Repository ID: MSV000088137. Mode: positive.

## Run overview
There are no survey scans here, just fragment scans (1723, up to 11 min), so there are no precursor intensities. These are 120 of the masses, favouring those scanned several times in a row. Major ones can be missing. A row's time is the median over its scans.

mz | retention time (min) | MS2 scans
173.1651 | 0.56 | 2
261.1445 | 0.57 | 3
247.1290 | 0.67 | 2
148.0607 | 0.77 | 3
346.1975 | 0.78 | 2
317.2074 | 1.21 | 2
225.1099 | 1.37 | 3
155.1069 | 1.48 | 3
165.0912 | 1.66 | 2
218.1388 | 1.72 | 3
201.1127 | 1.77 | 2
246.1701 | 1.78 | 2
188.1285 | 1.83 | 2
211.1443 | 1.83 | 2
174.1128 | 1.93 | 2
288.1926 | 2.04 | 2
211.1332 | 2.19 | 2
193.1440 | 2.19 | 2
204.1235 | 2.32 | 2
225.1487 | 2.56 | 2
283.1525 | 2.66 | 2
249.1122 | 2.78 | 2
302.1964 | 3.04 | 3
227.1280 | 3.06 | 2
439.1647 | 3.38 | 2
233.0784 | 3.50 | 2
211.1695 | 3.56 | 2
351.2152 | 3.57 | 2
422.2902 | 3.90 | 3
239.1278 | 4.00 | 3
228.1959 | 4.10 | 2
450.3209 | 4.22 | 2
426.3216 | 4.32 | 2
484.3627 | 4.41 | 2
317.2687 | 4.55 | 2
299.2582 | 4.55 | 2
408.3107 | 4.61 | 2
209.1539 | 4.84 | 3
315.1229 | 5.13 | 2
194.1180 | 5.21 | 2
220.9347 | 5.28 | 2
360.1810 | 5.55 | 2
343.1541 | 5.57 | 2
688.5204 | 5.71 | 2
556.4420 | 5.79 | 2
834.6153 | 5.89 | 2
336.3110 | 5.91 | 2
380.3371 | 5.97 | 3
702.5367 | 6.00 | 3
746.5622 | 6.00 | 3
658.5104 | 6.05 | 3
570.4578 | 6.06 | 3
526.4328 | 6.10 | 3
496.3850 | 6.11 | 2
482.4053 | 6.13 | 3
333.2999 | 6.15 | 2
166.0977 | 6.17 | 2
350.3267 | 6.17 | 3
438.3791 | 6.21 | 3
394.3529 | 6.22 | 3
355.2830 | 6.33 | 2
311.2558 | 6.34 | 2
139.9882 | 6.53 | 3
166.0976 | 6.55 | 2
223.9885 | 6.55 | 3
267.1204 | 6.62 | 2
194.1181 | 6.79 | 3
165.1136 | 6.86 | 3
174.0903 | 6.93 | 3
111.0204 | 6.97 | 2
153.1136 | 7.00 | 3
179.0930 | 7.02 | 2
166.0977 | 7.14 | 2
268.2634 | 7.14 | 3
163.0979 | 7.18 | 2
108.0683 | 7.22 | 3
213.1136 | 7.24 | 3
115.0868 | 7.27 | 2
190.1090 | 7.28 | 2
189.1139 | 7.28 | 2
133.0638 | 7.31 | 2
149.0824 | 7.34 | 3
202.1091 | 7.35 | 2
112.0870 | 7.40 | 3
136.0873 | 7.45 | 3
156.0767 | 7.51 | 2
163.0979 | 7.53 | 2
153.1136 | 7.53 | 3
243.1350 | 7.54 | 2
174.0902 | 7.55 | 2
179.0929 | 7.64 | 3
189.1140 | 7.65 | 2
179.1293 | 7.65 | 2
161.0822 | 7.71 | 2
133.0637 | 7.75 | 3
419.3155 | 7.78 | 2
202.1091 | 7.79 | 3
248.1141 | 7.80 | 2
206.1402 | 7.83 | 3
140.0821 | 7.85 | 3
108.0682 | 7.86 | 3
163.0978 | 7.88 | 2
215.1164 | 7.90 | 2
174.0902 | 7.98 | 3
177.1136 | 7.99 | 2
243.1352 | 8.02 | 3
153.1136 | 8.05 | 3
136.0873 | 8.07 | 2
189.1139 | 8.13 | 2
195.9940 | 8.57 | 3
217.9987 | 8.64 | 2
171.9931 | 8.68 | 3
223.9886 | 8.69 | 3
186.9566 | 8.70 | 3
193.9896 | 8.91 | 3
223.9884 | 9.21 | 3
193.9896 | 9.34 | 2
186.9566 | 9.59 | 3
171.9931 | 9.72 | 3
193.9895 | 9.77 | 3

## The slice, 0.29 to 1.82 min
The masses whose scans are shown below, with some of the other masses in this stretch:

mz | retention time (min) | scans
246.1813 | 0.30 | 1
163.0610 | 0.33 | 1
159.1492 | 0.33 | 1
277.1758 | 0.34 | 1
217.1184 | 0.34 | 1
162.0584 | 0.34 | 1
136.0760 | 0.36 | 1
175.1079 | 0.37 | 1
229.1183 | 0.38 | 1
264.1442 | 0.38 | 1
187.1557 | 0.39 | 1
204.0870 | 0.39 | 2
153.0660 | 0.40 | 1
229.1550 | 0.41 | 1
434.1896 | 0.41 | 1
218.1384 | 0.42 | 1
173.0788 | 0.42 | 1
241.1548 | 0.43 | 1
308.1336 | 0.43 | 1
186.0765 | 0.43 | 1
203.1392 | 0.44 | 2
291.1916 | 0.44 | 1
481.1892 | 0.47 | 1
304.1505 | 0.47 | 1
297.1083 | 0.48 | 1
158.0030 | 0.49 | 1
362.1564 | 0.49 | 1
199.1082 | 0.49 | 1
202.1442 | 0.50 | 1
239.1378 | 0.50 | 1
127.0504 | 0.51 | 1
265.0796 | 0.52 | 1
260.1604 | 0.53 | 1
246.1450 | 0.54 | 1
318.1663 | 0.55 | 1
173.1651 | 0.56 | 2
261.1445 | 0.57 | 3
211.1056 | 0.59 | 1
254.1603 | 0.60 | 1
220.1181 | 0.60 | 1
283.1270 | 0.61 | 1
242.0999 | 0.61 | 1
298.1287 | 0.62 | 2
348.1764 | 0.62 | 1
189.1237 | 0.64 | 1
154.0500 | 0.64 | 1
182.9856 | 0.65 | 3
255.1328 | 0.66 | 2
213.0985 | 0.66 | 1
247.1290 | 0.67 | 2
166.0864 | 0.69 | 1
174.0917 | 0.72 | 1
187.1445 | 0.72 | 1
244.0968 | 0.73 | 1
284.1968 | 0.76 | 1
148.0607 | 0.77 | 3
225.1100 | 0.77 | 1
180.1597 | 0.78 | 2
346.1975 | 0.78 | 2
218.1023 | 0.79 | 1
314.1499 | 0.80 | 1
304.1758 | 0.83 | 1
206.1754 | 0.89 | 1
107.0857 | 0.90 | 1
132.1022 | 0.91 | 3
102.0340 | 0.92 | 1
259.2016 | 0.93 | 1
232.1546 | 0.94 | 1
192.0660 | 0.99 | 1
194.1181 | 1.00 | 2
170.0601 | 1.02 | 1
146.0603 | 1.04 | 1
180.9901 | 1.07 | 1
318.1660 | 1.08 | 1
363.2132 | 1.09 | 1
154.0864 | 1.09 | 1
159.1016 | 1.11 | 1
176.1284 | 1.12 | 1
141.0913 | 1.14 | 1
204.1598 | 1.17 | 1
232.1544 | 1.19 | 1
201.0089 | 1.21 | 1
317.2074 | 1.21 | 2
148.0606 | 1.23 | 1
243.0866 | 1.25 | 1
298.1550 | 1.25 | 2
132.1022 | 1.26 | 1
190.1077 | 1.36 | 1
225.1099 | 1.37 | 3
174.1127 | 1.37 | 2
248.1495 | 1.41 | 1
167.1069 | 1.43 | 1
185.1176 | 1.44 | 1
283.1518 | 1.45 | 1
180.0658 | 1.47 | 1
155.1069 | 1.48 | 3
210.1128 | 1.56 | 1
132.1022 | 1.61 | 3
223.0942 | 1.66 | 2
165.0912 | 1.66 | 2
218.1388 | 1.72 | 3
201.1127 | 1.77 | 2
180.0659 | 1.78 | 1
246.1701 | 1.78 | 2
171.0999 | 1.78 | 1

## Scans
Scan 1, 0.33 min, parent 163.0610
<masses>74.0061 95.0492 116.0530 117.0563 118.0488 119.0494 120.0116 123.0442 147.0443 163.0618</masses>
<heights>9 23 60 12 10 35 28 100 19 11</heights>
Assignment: Fragments with one fitting formula: 123.0442 C7H7O2+, 95.0492 C6H7O+. No confident formula. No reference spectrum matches.

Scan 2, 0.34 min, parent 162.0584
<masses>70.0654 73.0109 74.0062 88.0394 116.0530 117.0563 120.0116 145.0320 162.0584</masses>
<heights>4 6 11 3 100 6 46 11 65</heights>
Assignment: Tentatively S-allyl-L-cysteine, C=CCSCC(N)C(=O)O (C6H11NO2S, [M+H]+).
Chance of each structure for C6H11NO2S [M+H]+: S-allyl-L-cysteine, C=CCSCC(N)C(=O)O, p=58% | 6-methylthiomorpholine-3-carboxylic acid, CC1CNC(C(=O)O)CS1, p=5% | 5-methylthiomorpholine-3-carboxylic acid, CC1CSCC(C(=O)O)N1, p=3% | something else, p=34%
Assigned peaks: 162.0584 = precursor | 145.0320 = C6H9O2S+ (loss of NH3) | 120.0116 = C3H6NO2S+ (loss of C3H6) | 116.0530 = C5H10NS+ (loss of CH2O2) | 74.0062 = C2H4NS+ (loss of C4H8O2) | 73.0109 = C3H5S+ (loss of C3H7NO2)

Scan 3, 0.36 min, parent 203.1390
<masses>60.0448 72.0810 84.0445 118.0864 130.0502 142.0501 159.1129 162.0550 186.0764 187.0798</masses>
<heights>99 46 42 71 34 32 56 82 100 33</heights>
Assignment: Ion C9H19N2O3+, likely [M+H]+ of C9H18N2O3; structure open.
Assigned peaks: 159.1129 = C7H15N2O2+ (loss of C2H4O) | 130.0502 = C5H8NO3+ (loss of C4H11N) | 118.0864 = C5H12NO2+ (loss of C4H7NO) | 84.0445 = C4H6NO+ | 72.0810 = C4H10N+ | 60.0448 = C2H6NO+

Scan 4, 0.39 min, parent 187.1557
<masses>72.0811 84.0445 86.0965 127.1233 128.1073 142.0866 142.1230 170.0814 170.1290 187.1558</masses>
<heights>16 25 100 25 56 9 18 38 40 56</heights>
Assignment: [M+H]+ of C8H18N4O; a weak lead is C3:0 Agmatine, CCC(=O)NCCCCNC(=N)N or something close to it.
Chance of each structure for C8H18N4O [M+H]+: C3:0 Agmatine, CCC(=O)NCCCCNC(=N)N, p=34% | something else, p=66%
Assigned peaks: 187.1558 = precursor | 170.1290 = C8H16N3O+ (loss of NH3) | 128.1073 = C7H14NO+ (loss of CH5N3) | 127.1233 = C7H15N2+ (loss of CH4N2O) | 86.0965 = C5H12N+ | 84.0445 = C4H6NO+ | 72.0811 = C4H10N+

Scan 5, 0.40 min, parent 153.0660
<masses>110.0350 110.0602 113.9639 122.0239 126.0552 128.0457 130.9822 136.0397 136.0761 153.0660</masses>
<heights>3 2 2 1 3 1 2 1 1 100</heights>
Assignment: The ion is C7H9N2O2+.

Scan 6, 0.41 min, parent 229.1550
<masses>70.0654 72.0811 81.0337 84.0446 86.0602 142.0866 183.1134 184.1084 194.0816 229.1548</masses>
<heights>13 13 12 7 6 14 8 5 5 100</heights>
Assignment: Tentative composition C11H21N2O3+.
Assigned peaks: 229.1548 = precursor | 183.1134 = C9H15N2O2+ (loss of C2H6O) | 142.0866 = C7H12NO2+ (loss of C4H9NO) | 86.0602 = C4H8NO+ | 84.0446 = C4H6NO+ | 81.0337 = C5H5O+ | 72.0811 = C4H10N+ | 70.0654 = C4H8N+

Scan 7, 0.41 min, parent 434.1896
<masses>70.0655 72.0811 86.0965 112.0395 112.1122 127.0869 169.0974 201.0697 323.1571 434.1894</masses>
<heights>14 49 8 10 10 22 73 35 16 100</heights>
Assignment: Ion C17H32N5O4S2+, likely [M+H]+ of C17H31N5O4S2; structure open.
Assigned peaks: 434.1894 = precursor | 323.1571 = C12H27N4O2S2+ | 169.0974 = C8H13N2O2+ | 127.0869 = C6H11N2O+ | 112.1122 = C7H14N+ | 112.0395 = C5H6NO2+ | 86.0965 = C5H12N+ | 72.0811 = C4H10N+ | 70.0655 = C4H8N+

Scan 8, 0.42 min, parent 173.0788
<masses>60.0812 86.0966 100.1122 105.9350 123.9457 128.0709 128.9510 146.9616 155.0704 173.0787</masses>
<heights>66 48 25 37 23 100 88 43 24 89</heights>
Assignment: Likely inorganic or metal-containing ion. A better scan would help confirm this.

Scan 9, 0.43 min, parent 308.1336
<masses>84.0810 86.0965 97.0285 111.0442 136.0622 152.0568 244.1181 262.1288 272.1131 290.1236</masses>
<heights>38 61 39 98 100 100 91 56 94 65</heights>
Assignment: The ion is C12H22NO8+. A better scan would help confirm this.
Assigned peaks: 290.1236 = C12H20NO7+ (loss of H2O) | 272.1131 = C12H18NO6+ (loss of 2 H2O) | 262.1288 = C11H20NO6+ (loss of CH2O2) | 244.1181 = C11H18NO5+ (loss of CH2O2 + H2O) | 111.0442 = C6H7O2+ | 97.0285 = C5H5O2+

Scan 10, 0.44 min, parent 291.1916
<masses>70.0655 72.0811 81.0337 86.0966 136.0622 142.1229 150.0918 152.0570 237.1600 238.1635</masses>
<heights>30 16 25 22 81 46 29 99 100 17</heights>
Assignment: Tentative composition C13H27N2O5+. Another ion of the same compound would help confirm this.
Assigned peaks: 237.1600 = C13H21N2O2+ (loss of 3 H2O) | 150.0918 = C9H12NO+ | 142.1229 = C8H16NO+ | 86.0966 = C5H12N+ | 81.0337 = C5H5O+ | 72.0811 = C4H10N+ | 70.0655 = C4H8N+

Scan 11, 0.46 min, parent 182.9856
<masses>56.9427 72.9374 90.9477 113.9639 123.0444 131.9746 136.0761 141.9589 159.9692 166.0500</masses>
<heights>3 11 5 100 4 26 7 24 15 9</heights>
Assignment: Likely inorganic or metal-containing ion.

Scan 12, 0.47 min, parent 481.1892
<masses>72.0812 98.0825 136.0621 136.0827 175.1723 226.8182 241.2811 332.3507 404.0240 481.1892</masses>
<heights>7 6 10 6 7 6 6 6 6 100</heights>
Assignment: Tentative composition C18H34NaO13+. Another ion of the same compound would help confirm this.

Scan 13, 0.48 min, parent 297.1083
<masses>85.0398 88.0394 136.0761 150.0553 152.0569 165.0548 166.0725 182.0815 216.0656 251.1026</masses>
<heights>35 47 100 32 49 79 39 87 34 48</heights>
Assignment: Likely Aspartyltyrosine, NC(CC(=O)O)C(=O)NC(Cc1ccc(O)cc1)C(=O)O or a close isomer (C13H16N2O6, [M+H]+). Class: Carboxylic acids and derivatives.
Assigned peaks: 251.1026 = C12H15N2O4+ (loss of CH2O2) | 216.0656 = C12H10NO3+ | 182.0815 = C9H12NO3+ | 165.0548 = C9H9O3+ | 150.0553 = C8H8NO2+ | 136.0761 = C8H10NO+ | 88.0394 = C3H6NO2+ | 85.0398 = C3H5N2O+

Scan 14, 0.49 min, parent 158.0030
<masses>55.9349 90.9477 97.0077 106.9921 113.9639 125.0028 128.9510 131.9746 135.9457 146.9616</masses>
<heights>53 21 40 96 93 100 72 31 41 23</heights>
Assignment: Likely inorganic or metal-containing ion.

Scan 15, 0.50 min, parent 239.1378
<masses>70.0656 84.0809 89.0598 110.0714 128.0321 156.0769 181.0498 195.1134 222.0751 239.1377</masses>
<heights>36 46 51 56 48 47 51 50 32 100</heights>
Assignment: Fragments with one fitting formula: 89.0598 C4H9O2+, 84.0809 C5H10N+, 70.0656 C4H8N+. No confident formula. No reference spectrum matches.

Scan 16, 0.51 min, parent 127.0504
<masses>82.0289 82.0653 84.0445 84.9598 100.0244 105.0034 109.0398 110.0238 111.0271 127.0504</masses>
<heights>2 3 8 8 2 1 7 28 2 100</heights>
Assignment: [M+H]+ of C5H6N2O2, probably Thymine, Cc1cnc(O)nc1O.
Chance of each structure for C5H6N2O2 [M+H]+: Thymine, Cc1cnc(O)nc1O, p=86% | something else, p=14%
Assigned peaks: 127.0504 = precursor | 110.0238 = C5H4NO2+ (loss of NH3) | 109.0398 = C5H5N2O+ (loss of H2O) | 84.0445 = C4H6NO+ (loss of HNCO) | 82.0289 = C4H4NO+ (loss of CH3NO)

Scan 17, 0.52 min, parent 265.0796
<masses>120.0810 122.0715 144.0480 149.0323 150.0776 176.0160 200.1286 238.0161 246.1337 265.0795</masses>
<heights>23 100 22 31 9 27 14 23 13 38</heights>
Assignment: Tentative composition C10H14N2NaO5+. A better scan would help confirm this.

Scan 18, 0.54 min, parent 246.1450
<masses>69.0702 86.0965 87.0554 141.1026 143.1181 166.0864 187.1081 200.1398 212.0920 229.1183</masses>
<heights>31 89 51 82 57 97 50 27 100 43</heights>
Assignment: Ion C10H20N3O4+, likely [M+H]+ of C10H19N3O4; structure open.
Chance of each structure for C10H19N3O4 [M+H]+: Asparaginyl-Isoleucine, CCC(C)C(NC(=O)C(N)CC(N)=O)C(=O)O, p=18% | Asn-Leu, CC(C)CC(NC(=O)C(N)CC(N)=O)C(=O)O, p=4% | something else, p=78%
Assigned peaks: 229.1183 = C10H17N2O4+ (loss of NH3) | 200.1398 = C9H18N3O2+ (loss of CH2O2) | 187.1081 = C8H15N2O3+ (loss of C2H5NO) | 166.0864 = C9H12NO2+ | 143.1181 = C7H15N2O+ | 141.1026 = C7H13N2O+ | 87.0554 = C3H7N2O+ | 86.0965 = C5H12N+ | 69.0702 = C5H9+

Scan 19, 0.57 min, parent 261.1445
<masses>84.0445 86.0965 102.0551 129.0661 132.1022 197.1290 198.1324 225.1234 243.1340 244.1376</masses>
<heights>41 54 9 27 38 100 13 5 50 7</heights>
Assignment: Ion C11H21N2O5+, likely [M+H]+ of C11H20N2O5; structure open.
Chance of each structure for C11H20N2O5 [M+H]+: glutamylisoleucine, CCC(C)C(NC(=O)C(N)CCC(=O)O)C(=O)O, p=43% | Glu-Leu, CC(C)CC(NC(=O)C(N)CCC(=O)O)C(=O)O, p=3% | gamma-Glu-Ile, CCC(C)C(NC(=O)CCC(N)C(=O)O)C(=O)O, p=3% | something else, p=51%
Assigned peaks: 243.1340 = C11H19N2O4+ (loss of H2O) | 225.1234 = C11H17N2O3+ (loss of 2 H2O) | 197.1290 = C10H17N2O2+ (loss of CH2O2 + H2O) | 132.1022 = C6H14NO2+ | 129.0661 = C5H9N2O2+ | 102.0551 = C4H8NO2+ | 86.0965 = C5H12N+ | 84.0445 = C4H6NO+

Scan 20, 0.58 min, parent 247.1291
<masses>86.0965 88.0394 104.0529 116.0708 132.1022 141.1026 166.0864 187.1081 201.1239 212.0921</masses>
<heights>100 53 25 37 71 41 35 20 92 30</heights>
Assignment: [M+H]+, C10H18N2O5, CC(C)CC(NC(=O)C(N)CC(=O)O)C(=O)O, aspartylleucine [level 2] No standard was run, so an isomer is possible.
Assigned peaks: 212.0921 = C10H14NO4+ (loss of H2O + NH3) | 201.1239 = C9H17N2O3+ (loss of CH2O2) | 187.1081 = C8H15N2O3+ (loss of C2H4O2) | 166.0864 = C9H12NO2+ | 141.1026 = C7H13N2O+ | 132.1022 = C6H14NO2+ | 116.0708 = C5H10NO2+ | 88.0394 = C3H6NO2+ | 86.0965 = C5H12N+

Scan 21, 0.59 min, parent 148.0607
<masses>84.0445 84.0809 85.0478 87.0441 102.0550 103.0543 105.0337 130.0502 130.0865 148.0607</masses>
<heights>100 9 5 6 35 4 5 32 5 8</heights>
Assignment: Neutral formula C5H9NO4 ([M+H]+); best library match glutamic acid, SMILES NC(CCC(=O)O)C(=O)O.
Assigned peaks: 148.0607 = precursor | 130.0502 = C5H8NO3+ (loss of H2O) | 102.0550 = C4H8NO2+ (loss of CH2O2) | 84.0445 = C4H6NO+ (loss of CH2O2 + H2O)

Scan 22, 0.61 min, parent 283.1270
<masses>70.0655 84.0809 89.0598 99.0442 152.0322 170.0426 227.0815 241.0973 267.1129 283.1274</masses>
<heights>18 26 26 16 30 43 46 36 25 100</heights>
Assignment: Elutes with scan 19, and together they fit one molecule, C11H20N2O5, as [M+H]+ there and [M+Na]+ here. So this ion is probably C11H20N2NaO5+.
Assigned peaks: 283.1274 = precursor | 170.0426 = C5H9NNaO4+ | 152.0322 = C5H7NNaO3+ | 99.0442 = C5H7O2+ | 89.0598 = C4H9O2+ | 84.0809 = C5H10N+ | 70.0655 = C4H8N+

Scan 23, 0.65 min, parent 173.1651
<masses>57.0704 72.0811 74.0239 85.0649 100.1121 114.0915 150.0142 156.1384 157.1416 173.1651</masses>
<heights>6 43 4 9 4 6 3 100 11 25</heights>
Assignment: Ion C9H21N2O+, likely [M+H]+ of C9H20N2O; structure open.
Assigned peaks: 173.1651 = precursor | 156.1384 = C9H18NO+ (loss of NH3) | 114.0915 = C6H12NO+ (loss of C3H9N) | 85.0649 = C5H9O+ (loss of C4H12N2) | 72.0811 = C4H10N+ | 57.0704 = C4H9+

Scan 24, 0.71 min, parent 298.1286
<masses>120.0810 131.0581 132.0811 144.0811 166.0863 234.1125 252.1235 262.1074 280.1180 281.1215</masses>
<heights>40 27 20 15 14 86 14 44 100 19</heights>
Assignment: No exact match. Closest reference: a known compound, O=CC(NC(Cc1ccccc1)C(=O)O)C(O)C(O)C(O)CO ([M+H]+ 328.1391), shifted by -30.0106 (-CH2O). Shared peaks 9, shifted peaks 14. That gives C14H19NO6 ([M+H]+). The link is tentative.
Assigned peaks: 280.1180 = C14H18NO5+ (loss of H2O) | 262.1074 = C14H16NO4+ (loss of 2 H2O) | 252.1235 = C13H18NO4+ (loss of CH2O2) | 234.1125 = C13H16NO3+ (loss of CH2O2 + H2O) | 166.0863 = C9H12NO2+ | 144.0811 = C10H10N+ | 132.0811 = C9H10N+ | 120.0810 = C8H10N+

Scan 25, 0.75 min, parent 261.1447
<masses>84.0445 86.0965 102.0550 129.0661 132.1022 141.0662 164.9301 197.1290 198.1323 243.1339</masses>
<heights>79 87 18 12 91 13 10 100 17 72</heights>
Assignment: Ion C11H21N2O5+, likely [M+H]+ of C11H20N2O5; structure open. Class: Carboxylic acids and derivatives.
Chance of each structure for C11H20N2O5 [M+H]+: glutamylisoleucine, CCC(C)C(NC(=O)C(N)CCC(=O)O)C(=O)O, p=43% | Glu-Leu, CC(C)CC(NC(=O)C(N)CCC(=O)O)C(=O)O, p=3% | gamma-Glu-Ile, CCC(C)C(NC(=O)CCC(N)C(=O)O)C(=O)O, p=3% | something else, p=51%
Assigned peaks: 243.1339 = C11H19N2O4+ (loss of H2O) | 197.1290 = C10H17N2O2+ (loss of CH2O2 + H2O) | 141.0662 = C6H9N2O2+ | 132.1022 = C6H14NO2+ | 129.0661 = C5H9N2O2+ | 102.0550 = C4H8NO2+ | 86.0965 = C5H12N+ | 84.0445 = C4H6NO+

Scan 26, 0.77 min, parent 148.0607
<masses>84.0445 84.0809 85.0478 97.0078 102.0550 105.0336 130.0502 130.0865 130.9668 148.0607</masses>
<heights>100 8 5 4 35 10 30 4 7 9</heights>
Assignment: C5H9NO4, seen as [M+H]+. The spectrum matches glutamic acid, NC(CCC(=O)O)C(=O)O (MSI level 2).
Assigned peaks: 148.0607 = precursor | 130.0502 = C5H8NO3+ (loss of H2O) | 102.0550 = C4H8NO2+ (loss of CH2O2) | 84.0445 = C4H6NO+ (loss of CH2O2 + H2O)

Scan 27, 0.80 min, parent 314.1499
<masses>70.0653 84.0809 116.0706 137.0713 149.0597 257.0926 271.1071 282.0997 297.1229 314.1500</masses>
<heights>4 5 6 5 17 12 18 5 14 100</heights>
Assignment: Tentative composition C17H20N3O3+.
Assigned peaks: 314.1500 = precursor | 297.1229 = C17H17N2O3+ (loss of NH3) | 282.0997 = C16H14N2O3+• | 257.0926 = C14H13N2O3+ (loss of C3H7N) | 149.0597 = C9H9O2+ | 137.0713 = C7H9N2O+ | 116.0706 = C5H10NO2+ | 84.0809 = C5H10N+ | 70.0653 = C4H8N+

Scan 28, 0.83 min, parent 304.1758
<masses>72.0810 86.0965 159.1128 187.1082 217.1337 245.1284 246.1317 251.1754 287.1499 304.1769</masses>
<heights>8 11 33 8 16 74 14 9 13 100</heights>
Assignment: Likely N=C(N)NCCCC1NC(=O)C(Cc2ccccc2)NC1=O or a close isomer (C15H21N5O2, [M+H]+).
Assigned peaks: 304.1769 = precursor | 287.1499 = C15H19N4O2+ (loss of NH3) | 245.1284 = C14H17N2O2+ (loss of CH5N3) | 217.1337 = C13H17N2O+ (loss of C2H5N3O) | 159.1128 = C7H15N2O2+ | 86.0965 = C5H12N+ | 72.0810 = C4H10N+

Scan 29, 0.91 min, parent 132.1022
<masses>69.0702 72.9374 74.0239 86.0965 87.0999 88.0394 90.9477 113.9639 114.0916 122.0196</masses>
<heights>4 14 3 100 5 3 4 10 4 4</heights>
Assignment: Ion C6H14NO2+, likely [M+H]+ of C6H13NO2; structure open.
Chance of each structure for C6H13NO2 [M+H]+: Leucine, CC(C)CC(N)C(=O)O, p=23% | Isoleucine, CCC(C)C(N)C(=O)O, p=12% | Norleucine, CCCCC(N)C(=O)O, p=5% | something else, p=60%
Assigned peaks: 86.0965 = C5H12N+ (loss of CH2O2) | 69.0702 = C5H9+ (loss of CH5NO2)

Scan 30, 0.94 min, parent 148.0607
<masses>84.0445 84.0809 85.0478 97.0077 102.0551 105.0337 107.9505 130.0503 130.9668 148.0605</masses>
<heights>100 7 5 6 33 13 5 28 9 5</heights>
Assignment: [M+H]+ of C5H9NO4: glutamic acid, NC(CCC(=O)O)C(=O)O.
Chance of each structure for C5H9NO4 [M+H]+: glutamic acid, NC(CCC(=O)O)C(=O)O, p=91% | something else, p=9%
Assigned peaks: 148.0605 = precursor | 130.0503 = C5H8NO3+ (loss of H2O) | 102.0551 = C4H8NO2+ (loss of CH2O2) | 84.0445 = C4H6NO+ (loss of CH2O2 + H2O)

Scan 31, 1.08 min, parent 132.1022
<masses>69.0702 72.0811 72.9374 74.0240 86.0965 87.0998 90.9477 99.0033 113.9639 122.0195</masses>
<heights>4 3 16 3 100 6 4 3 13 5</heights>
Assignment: Ion C6H14NO2+, likely [M+H]+ of C6H13NO2; structure open.
Chance of each structure for C6H13NO2 [M+H]+: Leucine, CC(C)CC(N)C(=O)O, p=23% | Isoleucine, CCC(C)C(N)C(=O)O, p=12% | Norleucine, CCCCC(N)C(=O)O, p=5% | something else, p=60%
Assigned peaks: 86.0965 = C5H12N+ (loss of CH2O2) | 69.0702 = C5H9+ (loss of CH5NO2)

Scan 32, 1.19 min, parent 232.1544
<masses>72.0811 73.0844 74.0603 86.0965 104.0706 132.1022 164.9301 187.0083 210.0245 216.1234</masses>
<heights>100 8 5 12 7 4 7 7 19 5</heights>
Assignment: The ion is C11H22NO4+.
Assigned peaks: 216.1234 = C10H18NO4+ (loss of CH4) | 132.1022 = C6H14NO2+ | 104.0706 = C4H10NO2+ | 86.0965 = C5H12N+ | 74.0603 = C3H8NO+ | 72.0811 = C4H10N+

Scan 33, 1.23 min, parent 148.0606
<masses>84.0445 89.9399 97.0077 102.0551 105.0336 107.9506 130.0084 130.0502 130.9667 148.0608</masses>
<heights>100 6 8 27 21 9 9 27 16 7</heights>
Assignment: [M+H]+ of C5H9NO4: glutamic acid, NC(CCC(=O)O)C(=O)O.
Chance of each structure for C5H9NO4 [M+H]+: glutamic acid, NC(CCC(=O)O)C(=O)O, p=92% | something else, p=8%
Assigned peaks: 148.0608 = precursor | 130.0502 = C5H8NO3+ (loss of H2O) | 102.0551 = C4H8NO2+ (loss of CH2O2) | 84.0445 = C4H6NO+ (loss of CH2O2 + H2O)

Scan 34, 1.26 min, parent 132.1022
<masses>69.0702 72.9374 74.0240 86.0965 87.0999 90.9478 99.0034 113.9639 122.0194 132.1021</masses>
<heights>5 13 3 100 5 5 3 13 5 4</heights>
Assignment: Ion C6H14NO2+, likely [M+H]+ of C6H13NO2; structure open.
Chance of each structure for C6H13NO2 [M+H]+: Leucine, CC(C)CC(N)C(=O)O, p=23% | Isoleucine, CCC(C)C(N)C(=O)O, p=12% | Norleucine, CCCCC(N)C(=O)O, p=5% | something else, p=60%
Assigned peaks: 132.1021 = precursor | 86.0965 = C5H12N+ (loss of CH2O2) | 69.0702 = C5H9+ (loss of CH5NO2)

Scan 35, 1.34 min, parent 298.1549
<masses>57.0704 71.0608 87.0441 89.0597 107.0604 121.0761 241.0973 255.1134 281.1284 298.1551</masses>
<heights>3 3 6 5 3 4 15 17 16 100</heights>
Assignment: The ion is C17H20N3O2+.
Chance of each structure for C17H21N3O3 [M+H-H2O]+: Oxymorphazone, CN1CCC23c4c5ccc(O)c4OC2C(=NN)CCC3(O)C1C5, p=26% | something else, p=74%
Assigned peaks: 298.1551 = precursor | 281.1284 = C17H17N2O2+ (loss of NH3) | 255.1134 = C15H15N2O2+ (loss of C2H5N) | 241.0973 = C14H13N2O2+ (loss of C3H7N) | 121.0761 = C7H9N2+ | 107.0604 = C6H7N2+ | 87.0441 = C4H7O2+ | 71.0608 = C3H7N2+ | 57.0704 = C4H9+

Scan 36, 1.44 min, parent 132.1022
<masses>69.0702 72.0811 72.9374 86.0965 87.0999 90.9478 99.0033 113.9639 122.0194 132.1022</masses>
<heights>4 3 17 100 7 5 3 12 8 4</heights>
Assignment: Ion C6H14NO2+, likely [M+H]+ of C6H13NO2; structure open.
Chance of each structure for C6H13NO2 [M+H]+: Leucine, CC(C)CC(N)C(=O)O, p=23% | Isoleucine, CCC(C)C(N)C(=O)O, p=12% | Norleucine, CCCCC(N)C(=O)O, p=5% | something else, p=60%
Assigned peaks: 132.1022 = precursor | 86.0965 = C5H12N+ (loss of CH2O2) | 69.0702 = C5H9+ (loss of CH5NO2)

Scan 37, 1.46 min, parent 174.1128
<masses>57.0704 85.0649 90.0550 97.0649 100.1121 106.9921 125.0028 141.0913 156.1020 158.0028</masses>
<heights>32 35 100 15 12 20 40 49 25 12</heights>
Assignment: Ion C8H16NO3+, likely [M+H]+ of C8H15NO3; structure open.
Assigned peaks: 156.1020 = C8H14NO2+ (loss of H2O) | 100.1121 = C6H14N+ (loss of C2H2O3) | 97.0649 = C6H9O+ (loss of C2H7NO2) | 90.0550 = C3H8NO2+ (loss of C5H8O) | 85.0649 = C5H9O+ (loss of C3H7NO2) | 57.0704 = C4H9+

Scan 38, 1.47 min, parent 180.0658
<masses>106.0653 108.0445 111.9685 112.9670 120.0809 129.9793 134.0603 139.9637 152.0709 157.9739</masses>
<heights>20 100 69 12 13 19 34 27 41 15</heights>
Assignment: The ion is C9H10NO3+.
Chance of each structure: 2-[2-formyl-5-(hydroxymethyl)pyrrol-1-yl]propanoic acid, CC(C(=O)O)n1c(C=O)ccc1CO as [M+H-H2O]+ (in silico), p=9% | CC1C(=O)OCc2ccc(C=O)n21 as [M+H]+, p=8% | something else, p=83%
Assigned peaks: 152.0709 = C8H10NO2+ (loss of CO) | 134.0603 = C8H8NO+ (loss of CH2O2) | 108.0445 = C6H6NO+ (loss of C3H4O2) | 106.0653 = C7H8N+ (loss of C2H2O3)

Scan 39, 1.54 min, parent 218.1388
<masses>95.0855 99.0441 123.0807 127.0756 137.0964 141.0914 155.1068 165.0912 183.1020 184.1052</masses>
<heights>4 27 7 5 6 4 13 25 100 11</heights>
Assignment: Ion C10H20NO4+, likely [M+NH4]+ of C10H16O4; structure open.
Chance of each structure for C10H16O4 [M+NH4]+: 6,9-dioxo-decanoic acid, CC(=O)CCC(=O)CCCCC(=O)O, p=18% | something else, p=82%
Assigned peaks: 183.1020 = C10H15O3+ (loss of H2O + NH3) | 165.0912 = C10H13O2+ (loss of 2 H2O + NH3) | 155.1068 = C9H15O2+ (loss of CH5NO2) | 141.0914 = C8H13O2+ (loss of C2H7NO2) | 137.0964 = C9H13O+ | 127.0756 = C7H11O2+ (loss of C3H9NO2) | 123.0807 = C8H11O+ | 99.0441 = C5H7O2+ | 95.0855 = C7H11+

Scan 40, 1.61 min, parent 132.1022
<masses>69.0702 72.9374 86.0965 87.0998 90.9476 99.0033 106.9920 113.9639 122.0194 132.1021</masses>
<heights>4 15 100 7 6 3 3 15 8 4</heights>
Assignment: Ion C6H14NO2+, likely [M+H]+ of C6H13NO2; structure open.
Chance of each structure for C6H13NO2 [M+H]+: Leucine, CC(C)CC(N)C(=O)O, p=23% | Isoleucine, CCC(C)C(N)C(=O)O, p=12% | Norleucine, CCCCC(N)C(=O)O, p=5% | something else, p=60%
Assigned peaks: 132.1021 = precursor | 86.0965 = C5H12N+ (loss of CH2O2) | 69.0702 = C5H9+ (loss of CH5NO2)

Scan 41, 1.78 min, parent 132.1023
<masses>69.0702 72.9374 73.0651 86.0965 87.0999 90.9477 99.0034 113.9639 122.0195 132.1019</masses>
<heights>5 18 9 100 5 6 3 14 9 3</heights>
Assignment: Ion C6H14NO2+, likely [M+H]+ of C6H13NO2; structure open.
Chance of each structure for C6H13NO2 [M+H]+: Leucine, CC(C)CC(N)C(=O)O, p=23% | Isoleucine, CCC(C)C(N)C(=O)O, p=12% | Norleucine, CCCCC(N)C(=O)O, p=5% | something else, p=60%
Assigned peaks: 132.1019 = precursor | 86.0965 = C5H12N+ (loss of CH2O2) | 73.0651 = C4H9O+ (loss of C2H5NO) | 69.0702 = C5H9+ (loss of CH5NO2)

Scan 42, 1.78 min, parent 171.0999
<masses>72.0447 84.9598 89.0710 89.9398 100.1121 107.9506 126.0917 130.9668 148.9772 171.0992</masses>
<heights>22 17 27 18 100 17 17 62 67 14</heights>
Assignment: Fragments with one fitting formula: 126.0917 C7H12NO+. No confident formula. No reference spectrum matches.

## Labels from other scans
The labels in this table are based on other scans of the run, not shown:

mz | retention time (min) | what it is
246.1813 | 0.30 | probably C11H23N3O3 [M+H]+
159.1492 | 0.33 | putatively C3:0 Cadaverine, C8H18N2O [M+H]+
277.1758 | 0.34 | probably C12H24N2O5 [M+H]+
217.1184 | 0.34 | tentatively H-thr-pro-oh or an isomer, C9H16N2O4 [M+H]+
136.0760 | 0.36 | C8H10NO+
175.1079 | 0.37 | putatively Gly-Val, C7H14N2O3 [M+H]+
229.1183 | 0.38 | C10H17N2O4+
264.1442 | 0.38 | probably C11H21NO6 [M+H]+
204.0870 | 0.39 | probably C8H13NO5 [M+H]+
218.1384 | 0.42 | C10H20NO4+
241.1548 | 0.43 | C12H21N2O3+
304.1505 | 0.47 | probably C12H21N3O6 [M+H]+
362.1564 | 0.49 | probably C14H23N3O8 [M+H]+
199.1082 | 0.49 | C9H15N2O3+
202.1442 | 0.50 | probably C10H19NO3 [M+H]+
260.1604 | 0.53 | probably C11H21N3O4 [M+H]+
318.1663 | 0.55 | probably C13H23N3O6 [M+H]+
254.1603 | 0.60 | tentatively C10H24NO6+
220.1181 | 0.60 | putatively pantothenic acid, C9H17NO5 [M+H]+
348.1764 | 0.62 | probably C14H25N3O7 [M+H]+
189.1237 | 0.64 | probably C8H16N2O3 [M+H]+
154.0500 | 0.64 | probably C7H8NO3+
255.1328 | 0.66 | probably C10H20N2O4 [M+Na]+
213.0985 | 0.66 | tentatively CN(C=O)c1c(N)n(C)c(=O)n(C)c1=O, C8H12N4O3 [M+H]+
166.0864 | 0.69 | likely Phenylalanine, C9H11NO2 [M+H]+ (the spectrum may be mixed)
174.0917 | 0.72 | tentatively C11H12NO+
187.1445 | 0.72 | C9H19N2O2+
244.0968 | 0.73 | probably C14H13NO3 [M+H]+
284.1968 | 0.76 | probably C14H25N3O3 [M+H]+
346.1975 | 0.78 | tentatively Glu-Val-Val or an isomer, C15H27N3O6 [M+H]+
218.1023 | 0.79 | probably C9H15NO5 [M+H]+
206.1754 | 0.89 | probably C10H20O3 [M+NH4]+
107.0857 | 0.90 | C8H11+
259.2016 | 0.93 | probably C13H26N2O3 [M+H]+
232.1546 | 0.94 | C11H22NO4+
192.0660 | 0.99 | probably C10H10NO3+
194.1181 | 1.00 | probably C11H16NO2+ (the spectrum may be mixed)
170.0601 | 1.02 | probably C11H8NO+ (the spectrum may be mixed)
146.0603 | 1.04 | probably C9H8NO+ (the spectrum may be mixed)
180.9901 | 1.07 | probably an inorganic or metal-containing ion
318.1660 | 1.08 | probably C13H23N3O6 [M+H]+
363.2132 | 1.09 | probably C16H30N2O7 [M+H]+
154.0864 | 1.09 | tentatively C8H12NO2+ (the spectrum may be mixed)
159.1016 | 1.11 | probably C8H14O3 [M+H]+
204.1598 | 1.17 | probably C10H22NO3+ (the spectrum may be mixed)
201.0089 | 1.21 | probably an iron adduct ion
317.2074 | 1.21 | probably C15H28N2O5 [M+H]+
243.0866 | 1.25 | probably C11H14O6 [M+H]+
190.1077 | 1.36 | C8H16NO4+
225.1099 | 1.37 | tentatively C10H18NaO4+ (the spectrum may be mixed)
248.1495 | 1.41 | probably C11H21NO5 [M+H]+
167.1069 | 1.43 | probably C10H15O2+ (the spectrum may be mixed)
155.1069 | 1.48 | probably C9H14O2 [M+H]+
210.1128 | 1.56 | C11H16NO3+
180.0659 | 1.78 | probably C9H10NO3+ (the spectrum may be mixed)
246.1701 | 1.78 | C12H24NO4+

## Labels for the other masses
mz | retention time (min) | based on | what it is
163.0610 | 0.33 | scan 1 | unknown
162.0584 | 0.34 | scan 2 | tentatively S-allyl-L-cysteine, C6H11NO2S [M+H]+
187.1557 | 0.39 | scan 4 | tentatively C3:0 Agmatine or an isomer, C8H18N4O [M+H]+
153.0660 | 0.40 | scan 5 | probably C7H9N2O2+
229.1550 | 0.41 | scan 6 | tentatively C11H21N2O3+
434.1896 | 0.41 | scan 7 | probably C17H31N5O4S2 [M+H]+
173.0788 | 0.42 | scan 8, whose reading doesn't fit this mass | unknown
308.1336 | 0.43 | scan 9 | probably C12H22NO8+
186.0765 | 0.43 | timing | probably [M+H-H2O]+ of the molecule that gives 204.0870 (C8H13NO5)
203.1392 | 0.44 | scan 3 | probably C9H18N2O3 [M+H]+
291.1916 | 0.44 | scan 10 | tentatively C13H27N2O5+
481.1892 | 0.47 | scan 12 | tentatively C18H34NaO13+
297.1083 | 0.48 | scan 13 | likely Aspartyltyrosine or an isomer, C13H16N2O6 [M+H]+
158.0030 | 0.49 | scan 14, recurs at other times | probably an inorganic or metal-containing ion (perhaps background, or a peak's tail)
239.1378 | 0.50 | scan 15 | unknown
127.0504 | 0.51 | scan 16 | likely Thymine, C5H6N2O2 [M+H]+
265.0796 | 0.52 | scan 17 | tentatively C10H14N2NaO5+
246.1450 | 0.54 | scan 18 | probably C10H19N3O4 [M+H]+
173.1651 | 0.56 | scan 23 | probably C9H20N2O [M+H]+
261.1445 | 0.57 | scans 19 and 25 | probably C11H20N2O5 [M+H]+
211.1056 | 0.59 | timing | probably [M+Na]+ of the molecule that gives 189.1237 (C8H16N2O3)
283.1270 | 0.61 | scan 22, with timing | probably [M+Na]+ of the molecule that gives 261.1445 (C11H20N2O5)
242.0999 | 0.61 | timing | probably [M+Na]+ of the molecule that gives 220.1181 (putatively pantothenic acid)
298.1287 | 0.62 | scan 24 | probably C14H19NO6 [M+H]+
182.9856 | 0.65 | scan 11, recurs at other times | probably an inorganic or metal-containing ion (perhaps background, or a peak's tail)
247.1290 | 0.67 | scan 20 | putatively aspartylleucine or an isomer, C10H18N2O5 [M+H]+
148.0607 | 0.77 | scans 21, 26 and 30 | putatively glutamic acid, C5H9NO4 [M+H]+
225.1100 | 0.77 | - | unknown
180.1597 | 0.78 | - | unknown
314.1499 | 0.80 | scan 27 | tentatively C17H20N3O3+
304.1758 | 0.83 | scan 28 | likely N=C(N)NCCCC1NC(=O)C(Cc2ccccc2)NC1=O or an isomer, C15H21N5O2 [M+H]+
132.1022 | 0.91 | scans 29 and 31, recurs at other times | probably C6H13NO2 [M+H]+ (perhaps background, or a peak's tail)
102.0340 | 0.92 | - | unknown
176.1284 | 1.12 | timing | probably [M+NH4]+ of the molecule that gives 159.1016 (C8H14O3)
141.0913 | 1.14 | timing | probably [M+H-H2O]+ of the molecule that gives 159.1016 (C8H14O3)
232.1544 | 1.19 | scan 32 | C11H22NO4+
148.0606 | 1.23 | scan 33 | glutamic acid, C5H9NO4 [M+H]+
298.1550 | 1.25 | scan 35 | C17H20N3O2+
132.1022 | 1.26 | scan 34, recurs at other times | probably C6H13NO2 [M+H]+ (perhaps background, or a peak's tail)
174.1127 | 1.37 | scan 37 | probably C8H15NO3 [M+H]+
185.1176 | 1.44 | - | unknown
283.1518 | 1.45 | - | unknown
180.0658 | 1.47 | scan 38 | C9H10NO3+
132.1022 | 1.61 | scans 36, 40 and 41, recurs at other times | probably C6H13NO2 [M+H]+ (perhaps background, or a peak's tail)
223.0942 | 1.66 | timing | probably [M+Na]+ of the molecule that gives 218.1388 (C10H16O4)
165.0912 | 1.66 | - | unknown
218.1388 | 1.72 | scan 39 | probably C10H16O4 [M+NH4]+
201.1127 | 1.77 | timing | probably [M+H]+ of the molecule that gives 218.1388 (C10H16O4)
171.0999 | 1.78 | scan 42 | unknown

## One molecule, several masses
- At 0.39 min, 2 masses probably come from one molecule, C8H13NO5: 204.0870 [M+H]+ and 186.0765 [M+H-H2O]+.
- At 0.57 min, 2 masses probably come from one molecule, C11H20N2O5: 261.1445 [M+H]+ and 283.1270 [M+Na]+.
- At 0.60 min, 2 masses probably come from one molecule, putatively pantothenic acid (C9H17NO5): 220.1181 [M+H]+ and 242.0999 [M+Na]+.
- At 0.64 min, 2 masses probably come from one molecule, C8H16N2O3: 189.1237 [M+H]+ and 211.1056 [M+Na]+.
- At 1.11 min, 3 masses probably come from one molecule, C8H14O3: 159.1016 [M+H]+, 176.1284 [M+NH4]+ and 141.0913 [M+H-H2O]+.
- At 1.72 min, 3 masses probably come from one molecule, C10H16O4: 218.1388 [M+NH4]+, 201.1127 [M+H]+ and 223.0942 [M+Na]+.